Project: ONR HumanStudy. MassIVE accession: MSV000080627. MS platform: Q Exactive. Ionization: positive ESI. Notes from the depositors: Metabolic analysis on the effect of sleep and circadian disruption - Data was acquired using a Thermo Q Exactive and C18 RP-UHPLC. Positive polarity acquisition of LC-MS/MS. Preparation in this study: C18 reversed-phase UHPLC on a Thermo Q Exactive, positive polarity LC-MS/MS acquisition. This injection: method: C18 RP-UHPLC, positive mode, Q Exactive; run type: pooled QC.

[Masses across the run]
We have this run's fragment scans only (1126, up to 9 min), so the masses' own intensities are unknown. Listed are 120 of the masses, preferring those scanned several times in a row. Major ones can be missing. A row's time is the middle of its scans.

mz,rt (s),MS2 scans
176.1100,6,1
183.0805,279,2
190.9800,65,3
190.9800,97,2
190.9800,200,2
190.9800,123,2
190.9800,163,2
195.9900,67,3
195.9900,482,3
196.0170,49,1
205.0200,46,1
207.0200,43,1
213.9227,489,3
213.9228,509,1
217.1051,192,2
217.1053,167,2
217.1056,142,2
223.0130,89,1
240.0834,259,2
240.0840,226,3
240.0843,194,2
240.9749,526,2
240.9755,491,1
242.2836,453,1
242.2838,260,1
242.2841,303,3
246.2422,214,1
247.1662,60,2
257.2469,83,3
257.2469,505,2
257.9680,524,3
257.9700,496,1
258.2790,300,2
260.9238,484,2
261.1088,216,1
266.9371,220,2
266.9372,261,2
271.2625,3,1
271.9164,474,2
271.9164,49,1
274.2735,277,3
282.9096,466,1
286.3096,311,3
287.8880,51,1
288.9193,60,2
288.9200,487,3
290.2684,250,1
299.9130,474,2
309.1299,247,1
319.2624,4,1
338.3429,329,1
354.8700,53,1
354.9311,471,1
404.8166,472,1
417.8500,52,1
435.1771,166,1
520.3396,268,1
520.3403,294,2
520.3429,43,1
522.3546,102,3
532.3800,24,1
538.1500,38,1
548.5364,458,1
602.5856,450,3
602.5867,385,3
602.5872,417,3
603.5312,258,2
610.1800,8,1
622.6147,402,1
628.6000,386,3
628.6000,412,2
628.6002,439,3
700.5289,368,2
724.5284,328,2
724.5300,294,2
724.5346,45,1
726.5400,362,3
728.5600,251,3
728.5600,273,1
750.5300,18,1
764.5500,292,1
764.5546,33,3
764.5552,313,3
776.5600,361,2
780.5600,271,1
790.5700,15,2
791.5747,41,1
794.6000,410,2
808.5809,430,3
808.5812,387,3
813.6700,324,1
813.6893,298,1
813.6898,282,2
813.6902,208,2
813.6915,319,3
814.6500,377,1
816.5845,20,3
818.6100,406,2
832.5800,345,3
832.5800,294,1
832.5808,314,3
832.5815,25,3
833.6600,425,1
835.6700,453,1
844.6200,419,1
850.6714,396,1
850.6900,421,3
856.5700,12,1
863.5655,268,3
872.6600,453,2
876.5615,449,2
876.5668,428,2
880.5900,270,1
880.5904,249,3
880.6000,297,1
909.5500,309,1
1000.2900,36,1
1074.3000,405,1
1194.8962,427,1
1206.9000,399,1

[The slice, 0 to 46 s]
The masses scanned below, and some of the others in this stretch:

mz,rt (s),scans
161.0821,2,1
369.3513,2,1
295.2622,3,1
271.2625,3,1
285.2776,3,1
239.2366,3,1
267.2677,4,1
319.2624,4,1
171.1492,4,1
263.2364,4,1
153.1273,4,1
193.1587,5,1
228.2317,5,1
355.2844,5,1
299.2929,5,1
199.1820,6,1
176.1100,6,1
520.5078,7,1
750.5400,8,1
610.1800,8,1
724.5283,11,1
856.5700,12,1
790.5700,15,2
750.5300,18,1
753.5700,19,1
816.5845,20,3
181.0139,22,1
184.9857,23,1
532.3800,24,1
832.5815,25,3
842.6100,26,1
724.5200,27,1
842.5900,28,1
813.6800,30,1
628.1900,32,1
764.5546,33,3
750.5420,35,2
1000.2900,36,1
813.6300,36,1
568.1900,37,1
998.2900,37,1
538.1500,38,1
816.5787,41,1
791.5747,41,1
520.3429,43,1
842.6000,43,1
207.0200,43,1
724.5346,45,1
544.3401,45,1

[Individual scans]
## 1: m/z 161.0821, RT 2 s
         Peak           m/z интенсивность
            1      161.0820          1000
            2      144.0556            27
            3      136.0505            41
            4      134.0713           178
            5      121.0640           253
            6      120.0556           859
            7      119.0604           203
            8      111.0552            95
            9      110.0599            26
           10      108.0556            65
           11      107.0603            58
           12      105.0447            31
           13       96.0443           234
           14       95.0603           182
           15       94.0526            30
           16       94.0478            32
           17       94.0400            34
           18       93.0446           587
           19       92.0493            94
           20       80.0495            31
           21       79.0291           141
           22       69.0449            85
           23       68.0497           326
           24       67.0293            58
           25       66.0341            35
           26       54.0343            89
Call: Composition C8H9N4+; not identified further. Estimated probability 1.00.
Peaks:
54.0343 C3H4N+ loss of C5H5N3
66.0341 C4H4N+ loss of C4H5N3
67.0293 C3H3N2+ loss of C5H6N2
68.0497 C4H6N+ loss of C4H3N3
69.0449 C3H5N2+ loss of C5H4N2
79.0291 C4H3N2+ loss of C4H6N2
92.0493 C6H6N+ loss of C2H3N3
93.0446 C5H5N2+ loss of C3H4N2
95.0603 C5H7N2+ loss of C3H2N2
107.0603 C6H7N2+ loss of C2H2N2
108.0556 C5H6N3+ loss of C3H3N
119.0604 C7H7N2+ loss of CH2N2
120.0556 C6H6N3+ loss of C2H3N
121.0640 C6H7N3+•
134.0713 C7H8N3+ loss of HCN
161.0820 C8H9N4+ (precursor)

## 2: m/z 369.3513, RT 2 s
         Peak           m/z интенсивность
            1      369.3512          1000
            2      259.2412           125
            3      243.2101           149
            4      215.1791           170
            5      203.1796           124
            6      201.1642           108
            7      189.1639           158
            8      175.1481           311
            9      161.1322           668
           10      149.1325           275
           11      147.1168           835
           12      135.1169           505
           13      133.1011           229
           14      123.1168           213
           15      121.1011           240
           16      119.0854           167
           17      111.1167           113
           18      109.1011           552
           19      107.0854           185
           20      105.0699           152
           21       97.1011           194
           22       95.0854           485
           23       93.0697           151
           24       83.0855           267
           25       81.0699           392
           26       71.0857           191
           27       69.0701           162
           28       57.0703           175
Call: Composition C27H45+; not identified further. Estimated probability 1.00.
Peaks:
57.0703 C4H9+
69.0701 C5H9+
71.0857 C5H11+
81.0699 C6H9+
83.0855 C6H11+
93.0697 C7H9+
95.0854 C7H11+
97.1011 C7H13+
105.0699 C8H9+
107.0854 C8H11+
109.1011 C8H13+
111.1167 C8H15+
119.0854 C9H11+
121.1011 C9H13+
123.1168 C9H15+
133.1011 C10H13+
135.1169 C10H15+
147.1168 C11H15+
149.1325 C11H17+
161.1322 C12H17+
175.1481 C13H19+ loss of C14H26
189.1639 C14H21+ loss of C13H24
201.1642 C15H21+ loss of C12H24
203.1796 C15H23+ loss of C12H22
215.1791 C16H23+ loss of C11H22
243.2101 C18H27+ loss of C9H18
259.2412 C19H31+ loss of C8H14
369.3512 C27H45+ (precursor)

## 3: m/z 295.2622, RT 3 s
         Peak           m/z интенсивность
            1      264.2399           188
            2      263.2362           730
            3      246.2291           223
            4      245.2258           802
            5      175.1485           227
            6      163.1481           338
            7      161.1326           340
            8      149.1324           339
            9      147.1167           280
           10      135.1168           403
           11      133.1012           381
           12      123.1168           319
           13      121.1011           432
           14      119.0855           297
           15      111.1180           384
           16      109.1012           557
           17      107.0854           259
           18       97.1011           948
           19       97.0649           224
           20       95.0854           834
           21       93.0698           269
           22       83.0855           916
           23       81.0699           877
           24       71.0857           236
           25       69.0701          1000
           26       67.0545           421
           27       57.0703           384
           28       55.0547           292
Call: Tentatively the lipid FA 18:1;O methyl ester (C19H36O3, [M+H-H2O]+). Estimated probability 0.66.
Peaks:
55.0547 C4H7+
57.0703 C4H9+
67.0545 C5H7+
69.0701 C5H9+
71.0857 C5H11+
81.0699 C6H9+
83.0855 C6H11+
93.0698 C7H9+
95.0854 C7H11+
97.0649 C6H9O+ loss of C13H26O
97.1011 C7H13+ loss of C12H22O2
107.0854 C8H11+ loss of C11H24O2
109.1012 C8H13+ loss of C11H22O2
119.0855 C9H11+
121.1011 C9H13+ loss of C10H22O2
123.1168 C9H15+ loss of C10H20O2
133.1012 C10H13+
135.1168 C10H15+ loss of C9H20O2
147.1167 C11H15+
149.1324 C11H17+ loss of C8H18O2
161.1326 C12H17+
163.1481 C12H19+ loss of C7H16O2
245.2258 C18H29+
263.2362 C18H31O+ loss of CH4O

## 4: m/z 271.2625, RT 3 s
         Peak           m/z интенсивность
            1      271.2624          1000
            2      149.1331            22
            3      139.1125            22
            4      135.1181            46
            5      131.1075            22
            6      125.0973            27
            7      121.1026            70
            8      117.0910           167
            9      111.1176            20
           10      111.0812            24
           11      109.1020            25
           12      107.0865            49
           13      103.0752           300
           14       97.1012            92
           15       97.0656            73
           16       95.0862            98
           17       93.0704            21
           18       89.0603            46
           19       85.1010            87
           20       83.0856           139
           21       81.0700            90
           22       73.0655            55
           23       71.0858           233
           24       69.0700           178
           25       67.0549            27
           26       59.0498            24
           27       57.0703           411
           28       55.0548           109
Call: Ion C17H35O2+, likely [M+H]+ of C17H34O2; structure open. Estimated probability 0.99.
Peaks:
55.0548 C4H7+
57.0703 C4H9+
59.0498 C3H7O+
67.0549 C5H7+
69.0700 C5H9+
71.0858 C5H11+
73.0655 C4H9O+ loss of C13H26O
81.0700 C6H9+
83.0856 C6H11+ loss of C11H24O2
85.1010 C6H13+ loss of C11H22O2
93.0704 C7H9+
95.0862 C7H11+
97.0656 C6H9O+
97.1012 C7H13+ loss of C10H22O2
103.0752 C5H11O2+ loss of C12H24
107.0865 C8H11+
109.1020 C8H13+
111.0812 C7H11O+
111.1176 C8H15+ loss of C9H20O2
117.0910 C6H13O2+ loss of C11H22
131.1075 C7H15O2+ loss of C10H20
139.1125 C9H15O+
149.1331 C11H17+
271.2624 C17H35O2+ (precursor)
Ranked candidates for C17H34O2 [M+H]+:
0.38 Methyl hexadecanoate, CCCCCCCCCCCCCCCC(=O)OC
0.62 something else

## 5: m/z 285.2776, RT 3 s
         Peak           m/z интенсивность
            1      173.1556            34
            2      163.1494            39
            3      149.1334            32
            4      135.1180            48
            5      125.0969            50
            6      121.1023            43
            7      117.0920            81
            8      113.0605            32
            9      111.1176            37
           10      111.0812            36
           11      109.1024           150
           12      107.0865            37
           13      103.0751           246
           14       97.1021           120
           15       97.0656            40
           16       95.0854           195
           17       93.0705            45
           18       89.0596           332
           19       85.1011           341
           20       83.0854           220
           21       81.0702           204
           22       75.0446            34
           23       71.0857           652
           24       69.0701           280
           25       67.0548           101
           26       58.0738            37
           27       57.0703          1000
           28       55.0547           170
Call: [M+H]+ of C18H36O2; a weak lead is stearic acid, CCCCCCCCCCCCCCCCCC(=O)O or something close to it. Estimated probability 0.52.
Peaks:
55.0547 C4H7+
57.0703 C4H9+
67.0548 C5H7+
69.0701 C5H9+
71.0857 C5H11+
81.0702 C6H9+
83.0854 C6H11+
85.1011 C6H13+
93.0705 C7H9+
95.0854 C7H11+
97.1021 C7H13+ loss of C11H24O2
103.0751 C5H11O2+ loss of C13H26
117.0920 C6H13O2+ loss of C12H24
125.0969 C8H13O+

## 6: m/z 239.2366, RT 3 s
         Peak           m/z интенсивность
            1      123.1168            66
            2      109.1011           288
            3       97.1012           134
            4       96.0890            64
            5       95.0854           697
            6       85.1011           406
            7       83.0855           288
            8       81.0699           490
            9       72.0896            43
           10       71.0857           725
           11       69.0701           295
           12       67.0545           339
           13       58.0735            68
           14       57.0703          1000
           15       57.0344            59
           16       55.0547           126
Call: Composition C16H31O+; not identified further. Estimated probability 1.00. Likely class: Fatty Acyls.
Peaks:
55.0547 C4H7+ loss of C12H24O
57.0344 C3H5O+ loss of C13H26
57.0703 C4H9+ loss of C12H22O
67.0545 C5H7+ loss of C11H24O
69.0701 C5H9+ loss of C11H22O
71.0857 C5H11+ loss of C11H20O
81.0699 C6H9+ loss of C10H22O
83.0855 C6H11+ loss of C10H20O
85.1011 C6H13+ loss of C10H18O
95.0854 C7H11+ loss of C9H20O
97.1012 C7H13+ loss of C9H18O
109.1011 C8H13+ loss of C8H18O
123.1168 C9H15+ loss of C7H16O

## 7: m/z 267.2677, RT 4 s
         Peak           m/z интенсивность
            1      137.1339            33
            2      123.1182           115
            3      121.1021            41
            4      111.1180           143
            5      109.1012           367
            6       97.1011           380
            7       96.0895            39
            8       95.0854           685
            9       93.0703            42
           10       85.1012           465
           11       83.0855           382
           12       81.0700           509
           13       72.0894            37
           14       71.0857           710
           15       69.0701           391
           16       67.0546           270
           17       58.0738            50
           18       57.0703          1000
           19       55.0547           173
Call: Appears at about the same time as scan 5, and together they fit one molecule, C18H36O2, as [M+H]+ there and [M+H-H2O]+ here. That would make the ion C18H35O+.
Peaks:
55.0547 C4H7+
57.0703 C4H9+
67.0546 C5H7+
69.0701 C5H9+ loss of C13H26O
71.0857 C5H11+ loss of C13H24O
81.0700 C6H9+ loss of C12H26O
83.0855 C6H11+ loss of C12H24O
85.1012 C6H13+ loss of C12H22O
93.0703 C7H9+
95.0854 C7H11+ loss of C11H24O
97.1011 C7H13+ loss of C11H22O
109.1012 C8H13+ loss of C10H22O
121.1021 C9H13+

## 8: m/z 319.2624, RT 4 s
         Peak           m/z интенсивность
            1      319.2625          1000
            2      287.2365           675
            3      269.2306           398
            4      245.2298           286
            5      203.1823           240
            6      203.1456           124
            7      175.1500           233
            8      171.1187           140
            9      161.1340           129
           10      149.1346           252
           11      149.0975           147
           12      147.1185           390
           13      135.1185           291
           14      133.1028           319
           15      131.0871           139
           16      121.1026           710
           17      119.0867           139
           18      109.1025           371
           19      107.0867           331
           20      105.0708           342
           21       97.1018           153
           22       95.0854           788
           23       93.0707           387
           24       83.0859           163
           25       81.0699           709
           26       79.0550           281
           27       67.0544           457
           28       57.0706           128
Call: Best ion formula, uncertain: C21H35O2+. This spectrum alone may not be enough to confirm it.

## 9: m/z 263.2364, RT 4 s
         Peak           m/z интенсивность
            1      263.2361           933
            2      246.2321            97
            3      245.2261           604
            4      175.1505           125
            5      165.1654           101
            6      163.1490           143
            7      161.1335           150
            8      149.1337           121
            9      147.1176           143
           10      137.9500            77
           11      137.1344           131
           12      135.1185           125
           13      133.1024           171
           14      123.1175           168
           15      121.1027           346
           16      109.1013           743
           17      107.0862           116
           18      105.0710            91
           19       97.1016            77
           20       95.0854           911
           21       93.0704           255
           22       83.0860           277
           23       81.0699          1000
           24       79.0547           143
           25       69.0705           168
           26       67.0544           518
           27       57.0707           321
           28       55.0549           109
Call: Composition C18H31O+; not identified further. Estimated probability 1.00.
Peaks:
55.0549 C4H7+
57.0707 C4H9+
67.0544 C5H7+ loss of C13H24O
69.0705 C5H9+ loss of C13H22O
79.0547 C6H7+ loss of C12H24O
81.0699 C6H9+ loss of C12H22O
83.0860 C6H11+ loss of C12H20O
93.0704 C7H9+ loss of C11H22O
95.0854 C7H11+ loss of C11H20O
97.1016 C7H13+ loss of C11H18O
107.0862 C8H11+ loss of C10H20O
109.1013 C8H13+ loss of C10H18O
123.1175 C9H15+ loss of C9H16O
147.1176 C11H15+ loss of C7H16O
163.1490 C12H19+ loss of C6H12O
245.2261 C18H29+ loss of H2O
263.2361 C18H31O+ (precursor)

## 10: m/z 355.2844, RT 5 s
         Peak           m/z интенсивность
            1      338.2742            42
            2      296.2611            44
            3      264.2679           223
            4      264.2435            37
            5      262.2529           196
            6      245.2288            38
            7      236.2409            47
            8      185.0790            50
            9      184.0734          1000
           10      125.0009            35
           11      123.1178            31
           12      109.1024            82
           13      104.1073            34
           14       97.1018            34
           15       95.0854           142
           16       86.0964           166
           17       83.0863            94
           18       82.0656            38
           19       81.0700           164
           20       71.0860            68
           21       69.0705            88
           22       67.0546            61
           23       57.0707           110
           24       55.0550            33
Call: Fragments with one fitting formula: 95.0854 C7H11+, 86.0964 C5H12N+, 83.0863 C6H11+, 81.0700 C6H9+, 71.0860 C5H11+, 69.0705 C5H9+, 67.0546 C5H7+, 57.0707 C4H9+.

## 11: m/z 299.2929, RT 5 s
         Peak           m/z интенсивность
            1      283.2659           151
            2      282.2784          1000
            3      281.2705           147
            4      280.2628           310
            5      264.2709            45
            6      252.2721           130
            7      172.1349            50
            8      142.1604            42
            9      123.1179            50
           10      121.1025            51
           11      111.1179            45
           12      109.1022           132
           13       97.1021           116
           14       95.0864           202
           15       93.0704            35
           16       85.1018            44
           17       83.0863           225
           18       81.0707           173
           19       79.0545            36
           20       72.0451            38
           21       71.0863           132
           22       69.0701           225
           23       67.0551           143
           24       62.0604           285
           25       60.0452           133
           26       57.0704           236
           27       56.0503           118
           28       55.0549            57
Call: Fragments with one fitting formula: 97.1021 C7H13+, 95.0864 C7H11+, 83.0863 C6H11+, 81.0707 C6H9+, 71.0863 C5H11+, 69.0701 C5H9+, 67.0551 C5H7+, 62.0604 C2H8NO+, 60.0452 C2H6NO+, 57.0704 C4H9+, 56.0503 C3H6N+, 55.0549 C4H7+.

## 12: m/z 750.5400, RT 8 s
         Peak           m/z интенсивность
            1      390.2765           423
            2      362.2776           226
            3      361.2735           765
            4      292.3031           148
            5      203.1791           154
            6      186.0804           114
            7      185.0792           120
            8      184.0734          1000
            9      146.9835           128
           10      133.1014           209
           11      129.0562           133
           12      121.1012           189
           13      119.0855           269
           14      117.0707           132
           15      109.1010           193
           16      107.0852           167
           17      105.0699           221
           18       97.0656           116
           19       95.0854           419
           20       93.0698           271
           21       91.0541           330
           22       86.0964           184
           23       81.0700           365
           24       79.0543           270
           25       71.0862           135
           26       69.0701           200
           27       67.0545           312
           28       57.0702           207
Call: Composition C43H77NO7P+; not identified further. Estimated probability 1.00.
Peaks:
57.0702 C4H9+
67.0545 C5H7+
69.0701 C5H9+
71.0862 C5H11+
79.0543 C6H7+
81.0700 C6H9+
86.0964 C5H12N+
91.0541 C7H7+
93.0698 C7H9+
95.0854 C7H11+
97.0656 C6H9O+
105.0699 C8H9+
107.0852 C8H11+
109.1010 C8H13+
117.0707 C9H9+
119.0855 C9H11+
121.1012 C9H13+
133.1014 C10H13+
146.9835 C4H4O4P+
184.0734 C5H15NO4P+
203.1791 C15H23+
361.2735 C23H37O3+
390.2765 C20H41NO4P+

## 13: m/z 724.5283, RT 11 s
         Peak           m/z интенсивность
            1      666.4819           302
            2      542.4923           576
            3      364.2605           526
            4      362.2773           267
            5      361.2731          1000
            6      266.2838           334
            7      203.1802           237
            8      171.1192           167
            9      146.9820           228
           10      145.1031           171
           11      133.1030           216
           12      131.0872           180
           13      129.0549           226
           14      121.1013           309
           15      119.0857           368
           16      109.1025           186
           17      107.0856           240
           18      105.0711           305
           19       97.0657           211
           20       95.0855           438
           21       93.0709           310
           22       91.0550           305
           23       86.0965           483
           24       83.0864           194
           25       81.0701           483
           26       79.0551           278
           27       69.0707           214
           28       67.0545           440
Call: Fragments with one fitting formula: 129.0549 C6H9O3+, 121.1013 C9H13+, 119.0857 C9H11+, 107.0856 C8H11+, 97.0657 C6H9O+, 95.0855 C7H11+, 93.0709 C7H9+, 91.0550 C7H7+, 86.0965 C5H12N+, 83.0864 C6H11+, 81.0701 C6H9+, 79.0551 C6H7+, 69.0707 C5H9+, 67.0545 C5H7+. Often a marker: 91.0550 (benzyl or tropylium); isomers are possible. Candidate ion formulas, none certain: C39H76NNaO7P+ 0.09.

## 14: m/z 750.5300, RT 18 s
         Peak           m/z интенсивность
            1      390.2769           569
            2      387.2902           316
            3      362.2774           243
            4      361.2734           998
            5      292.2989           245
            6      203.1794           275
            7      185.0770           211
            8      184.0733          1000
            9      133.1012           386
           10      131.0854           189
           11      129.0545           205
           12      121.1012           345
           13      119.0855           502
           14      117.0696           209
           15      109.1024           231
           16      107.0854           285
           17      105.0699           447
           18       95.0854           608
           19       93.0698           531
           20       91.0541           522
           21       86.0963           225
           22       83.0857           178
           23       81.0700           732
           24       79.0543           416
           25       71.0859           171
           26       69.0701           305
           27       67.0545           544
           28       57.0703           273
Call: Fragments with one fitting formula: 133.1012 C10H13+, 131.0854 C10H11+, 121.1012 C9H13+, 119.0855 C9H11+, 117.0696 C9H9+, 107.0854 C8H11+, 105.0699 C8H9+, 95.0854 C7H11+, 93.0698 C7H9+, 91.0541 C7H7+, 86.0963 C5H12N+, 83.0857 C6H11+, 81.0700 C6H9+, 79.0543 C6H7+, 71.0859 C5H11+, 69.0701 C5H9+, 67.0545 C5H7+, 57.0703 C4H9+. Often a marker: 91.0541 (benzyl or tropylium); isomers are possible. Candidate ion formulas, none certain: C46H72NO7+ 0.11.

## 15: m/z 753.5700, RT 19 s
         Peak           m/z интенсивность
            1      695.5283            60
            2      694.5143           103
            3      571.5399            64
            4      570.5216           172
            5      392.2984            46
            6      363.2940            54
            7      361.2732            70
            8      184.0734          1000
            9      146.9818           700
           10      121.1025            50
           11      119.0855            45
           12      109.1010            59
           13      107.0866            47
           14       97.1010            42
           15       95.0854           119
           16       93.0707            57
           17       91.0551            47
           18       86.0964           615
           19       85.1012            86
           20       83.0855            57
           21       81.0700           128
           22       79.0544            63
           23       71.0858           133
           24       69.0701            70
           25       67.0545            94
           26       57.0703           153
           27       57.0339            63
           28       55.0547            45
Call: Fragments with one fitting formula: 109.1010 C8H13+, 95.0854 C7H11+, 93.0707 C7H9+, 86.0964 C5H12N+, 85.1012 C6H13+, 83.0855 C6H11+, 81.0700 C6H9+, 79.0544 C6H7+, 71.0858 C5H11+, 69.0701 C5H9+, 67.0545 C5H7+, 57.0703 C4H9+, 57.0339 C3H5O+.

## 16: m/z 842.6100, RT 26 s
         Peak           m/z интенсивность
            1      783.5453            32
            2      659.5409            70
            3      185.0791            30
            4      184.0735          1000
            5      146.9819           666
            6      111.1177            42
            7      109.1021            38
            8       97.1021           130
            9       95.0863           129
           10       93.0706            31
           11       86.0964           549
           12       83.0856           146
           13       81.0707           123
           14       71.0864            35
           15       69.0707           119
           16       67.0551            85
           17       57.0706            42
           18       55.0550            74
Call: Fragments with one fitting formula: 97.1021 C7H13+, 95.0863 C7H11+, 86.0964 C5H12N+, 83.0856 C6H11+, 81.0707 C6H9+, 69.0707 C5H9+, 67.0551 C5H7+, 55.0550 C4H7+.

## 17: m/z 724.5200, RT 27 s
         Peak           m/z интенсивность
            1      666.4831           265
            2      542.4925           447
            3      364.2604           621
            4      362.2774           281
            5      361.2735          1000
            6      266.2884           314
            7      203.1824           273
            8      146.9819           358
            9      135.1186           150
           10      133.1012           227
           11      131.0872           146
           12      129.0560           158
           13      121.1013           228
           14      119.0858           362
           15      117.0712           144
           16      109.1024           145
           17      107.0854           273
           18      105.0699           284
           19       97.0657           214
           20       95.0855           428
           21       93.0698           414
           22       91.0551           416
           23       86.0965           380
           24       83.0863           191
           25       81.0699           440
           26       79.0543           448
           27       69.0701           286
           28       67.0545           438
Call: Fragments with one fitting formula: 133.1012 C10H13+, 121.1013 C9H13+, 119.0858 C9H11+, 107.0854 C8H11+, 105.0699 C8H9+, 97.0657 C6H9O+, 95.0855 C7H11+, 93.0698 C7H9+, 91.0551 C7H7+, 86.0965 C5H12N+, 83.0863 C6H11+, 81.0699 C6H9+, 79.0543 C6H7+, 69.0701 C5H9+, 67.0545 C5H7+. Often a marker: 91.0551 (benzyl or tropylium); isomers are possible.

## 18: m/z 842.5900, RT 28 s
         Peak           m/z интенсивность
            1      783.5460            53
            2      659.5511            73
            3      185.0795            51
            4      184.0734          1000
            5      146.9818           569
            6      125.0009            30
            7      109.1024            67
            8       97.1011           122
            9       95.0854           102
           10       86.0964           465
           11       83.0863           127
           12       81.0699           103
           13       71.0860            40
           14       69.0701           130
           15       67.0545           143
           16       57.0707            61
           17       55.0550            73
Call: Tentatively the lipid PC 38:4;O2 (C46H84NO10P, [M+H]+). Estimated probability 0.55.
Peaks:
55.0550 C4H7+
57.0707 C4H9+
67.0545 C5H7+
69.0701 C5H9+
71.0860 C5H11+
81.0699 C6H9+
83.0863 C6H11+
86.0964 C5H12N+
95.0854 C7H11+
97.1011 C7H13+
184.0734 C5H15NO4P+
659.5511 C42H76O3P+ loss of C4H9NO7

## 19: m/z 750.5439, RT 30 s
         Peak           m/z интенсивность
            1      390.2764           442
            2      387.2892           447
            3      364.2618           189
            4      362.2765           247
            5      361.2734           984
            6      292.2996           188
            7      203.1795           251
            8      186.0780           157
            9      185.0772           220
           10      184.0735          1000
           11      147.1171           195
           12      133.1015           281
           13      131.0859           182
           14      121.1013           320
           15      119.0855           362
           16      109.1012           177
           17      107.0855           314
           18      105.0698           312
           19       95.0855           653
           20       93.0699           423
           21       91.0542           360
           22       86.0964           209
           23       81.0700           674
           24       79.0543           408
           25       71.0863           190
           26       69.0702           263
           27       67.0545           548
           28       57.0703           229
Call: Composition C43H77NO7P+; not identified further. Estimated probability 1.00.
Peaks:
57.0703 C4H9+
67.0545 C5H7+
69.0702 C5H9+
71.0863 C5H11+
79.0543 C6H7+
81.0700 C6H9+
86.0964 C5H12N+
91.0542 C7H7+
93.0699 C7H9+
95.0855 C7H11+
105.0698 C8H9+
107.0855 C8H11+
109.1012 C8H13+
119.0855 C9H11+
121.1013 C9H13+
131.0859 C10H11+
133.1015 C10H13+
147.1171 C11H15+
184.0735 C5H15NO4P+
203.1795 C15H23+
292.2996 C20H38N+
361.2734 C23H37O3+
387.2892 C25H39O3+
390.2764 C20H41NO4P+

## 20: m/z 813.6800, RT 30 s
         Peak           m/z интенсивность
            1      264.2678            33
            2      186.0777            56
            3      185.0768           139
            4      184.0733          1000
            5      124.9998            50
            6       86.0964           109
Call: sphingomyelin; SM 42:2;O2; C47H93N2O6P; [M+H]+.
Peaks:
86.0964 C5H12N+
124.9998 C2H6O4P+
184.0733 C5H15NO4P+

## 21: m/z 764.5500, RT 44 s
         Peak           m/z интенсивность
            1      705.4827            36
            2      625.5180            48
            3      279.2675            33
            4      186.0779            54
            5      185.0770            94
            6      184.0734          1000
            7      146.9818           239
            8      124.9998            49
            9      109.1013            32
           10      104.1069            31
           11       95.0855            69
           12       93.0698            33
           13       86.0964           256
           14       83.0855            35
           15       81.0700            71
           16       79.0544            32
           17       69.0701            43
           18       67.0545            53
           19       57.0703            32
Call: Best ion formula, uncertain: C42H80NNaO7P+. Estimated probability 0.85.
Peaks:
67.0545 C5H7+
69.0701 C5H9+
81.0700 C6H9+
86.0964 C5H12N+
95.0855 C7H11+
146.9818 C2H5NaO4P+

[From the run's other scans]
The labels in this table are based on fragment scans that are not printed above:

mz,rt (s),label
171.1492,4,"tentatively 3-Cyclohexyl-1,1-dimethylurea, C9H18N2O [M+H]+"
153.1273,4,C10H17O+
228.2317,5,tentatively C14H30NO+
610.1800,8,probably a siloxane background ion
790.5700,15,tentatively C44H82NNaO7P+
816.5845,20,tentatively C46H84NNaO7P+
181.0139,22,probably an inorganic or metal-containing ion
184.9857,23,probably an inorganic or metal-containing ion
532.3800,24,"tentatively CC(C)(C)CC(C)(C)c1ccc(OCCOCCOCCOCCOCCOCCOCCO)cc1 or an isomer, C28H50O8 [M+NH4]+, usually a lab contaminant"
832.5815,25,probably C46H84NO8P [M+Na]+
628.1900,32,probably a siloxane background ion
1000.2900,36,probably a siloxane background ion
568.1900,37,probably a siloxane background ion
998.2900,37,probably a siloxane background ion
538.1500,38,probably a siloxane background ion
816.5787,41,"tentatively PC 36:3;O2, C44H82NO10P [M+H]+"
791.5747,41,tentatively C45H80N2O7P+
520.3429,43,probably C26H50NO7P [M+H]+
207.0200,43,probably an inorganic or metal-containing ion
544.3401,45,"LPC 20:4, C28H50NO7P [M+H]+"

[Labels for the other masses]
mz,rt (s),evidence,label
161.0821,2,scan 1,C8H9N4+
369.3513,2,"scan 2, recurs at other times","C27H45+ (perhaps background, or a peak's tail)"
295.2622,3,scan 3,"tentatively FA 18:1;O methyl ester, C19H36O3 [M+H-H2O]+"
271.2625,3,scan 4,probably C17H34O2 [M+H]+
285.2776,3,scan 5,"tentatively stearic acid or an isomer, C18H36O2 [M+H]+"
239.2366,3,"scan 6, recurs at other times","C16H31O+ (perhaps background, or a peak's tail)"
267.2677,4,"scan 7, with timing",probably [M+H-H2O]+ of the molecule that gives 285.2776 (tentatively stearic acid or an isomer)
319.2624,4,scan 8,tentatively C21H35O2+
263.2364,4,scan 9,C18H31O+
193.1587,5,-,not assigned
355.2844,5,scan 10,not assigned
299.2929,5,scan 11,not assigned
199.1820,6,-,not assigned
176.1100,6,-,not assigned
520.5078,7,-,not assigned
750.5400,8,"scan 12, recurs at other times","C43H77NO7P+ (perhaps background, or a peak's tail)"
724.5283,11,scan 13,not assigned
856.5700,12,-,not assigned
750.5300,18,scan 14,not assigned
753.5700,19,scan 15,not assigned
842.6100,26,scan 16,not assigned
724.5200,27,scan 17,not assigned
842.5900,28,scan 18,"tentatively PC 38:4;O2, C46H84NO10P [M+H]+"
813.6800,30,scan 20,"SM 42:2;O2, C47H93N2O6P [M+H]+"
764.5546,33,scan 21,tentatively C42H80NNaO7P+
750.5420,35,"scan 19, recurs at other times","C43H77NO7P+ (perhaps background, or a peak's tail)"
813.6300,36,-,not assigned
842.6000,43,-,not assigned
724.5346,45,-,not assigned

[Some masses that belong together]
- At 3 s, 2 masses probably come from one molecule, tentatively stearic acid or an isomer (C18H36O2): 285.2776 [M+H]+ and 267.2677 [M+H-H2O]+.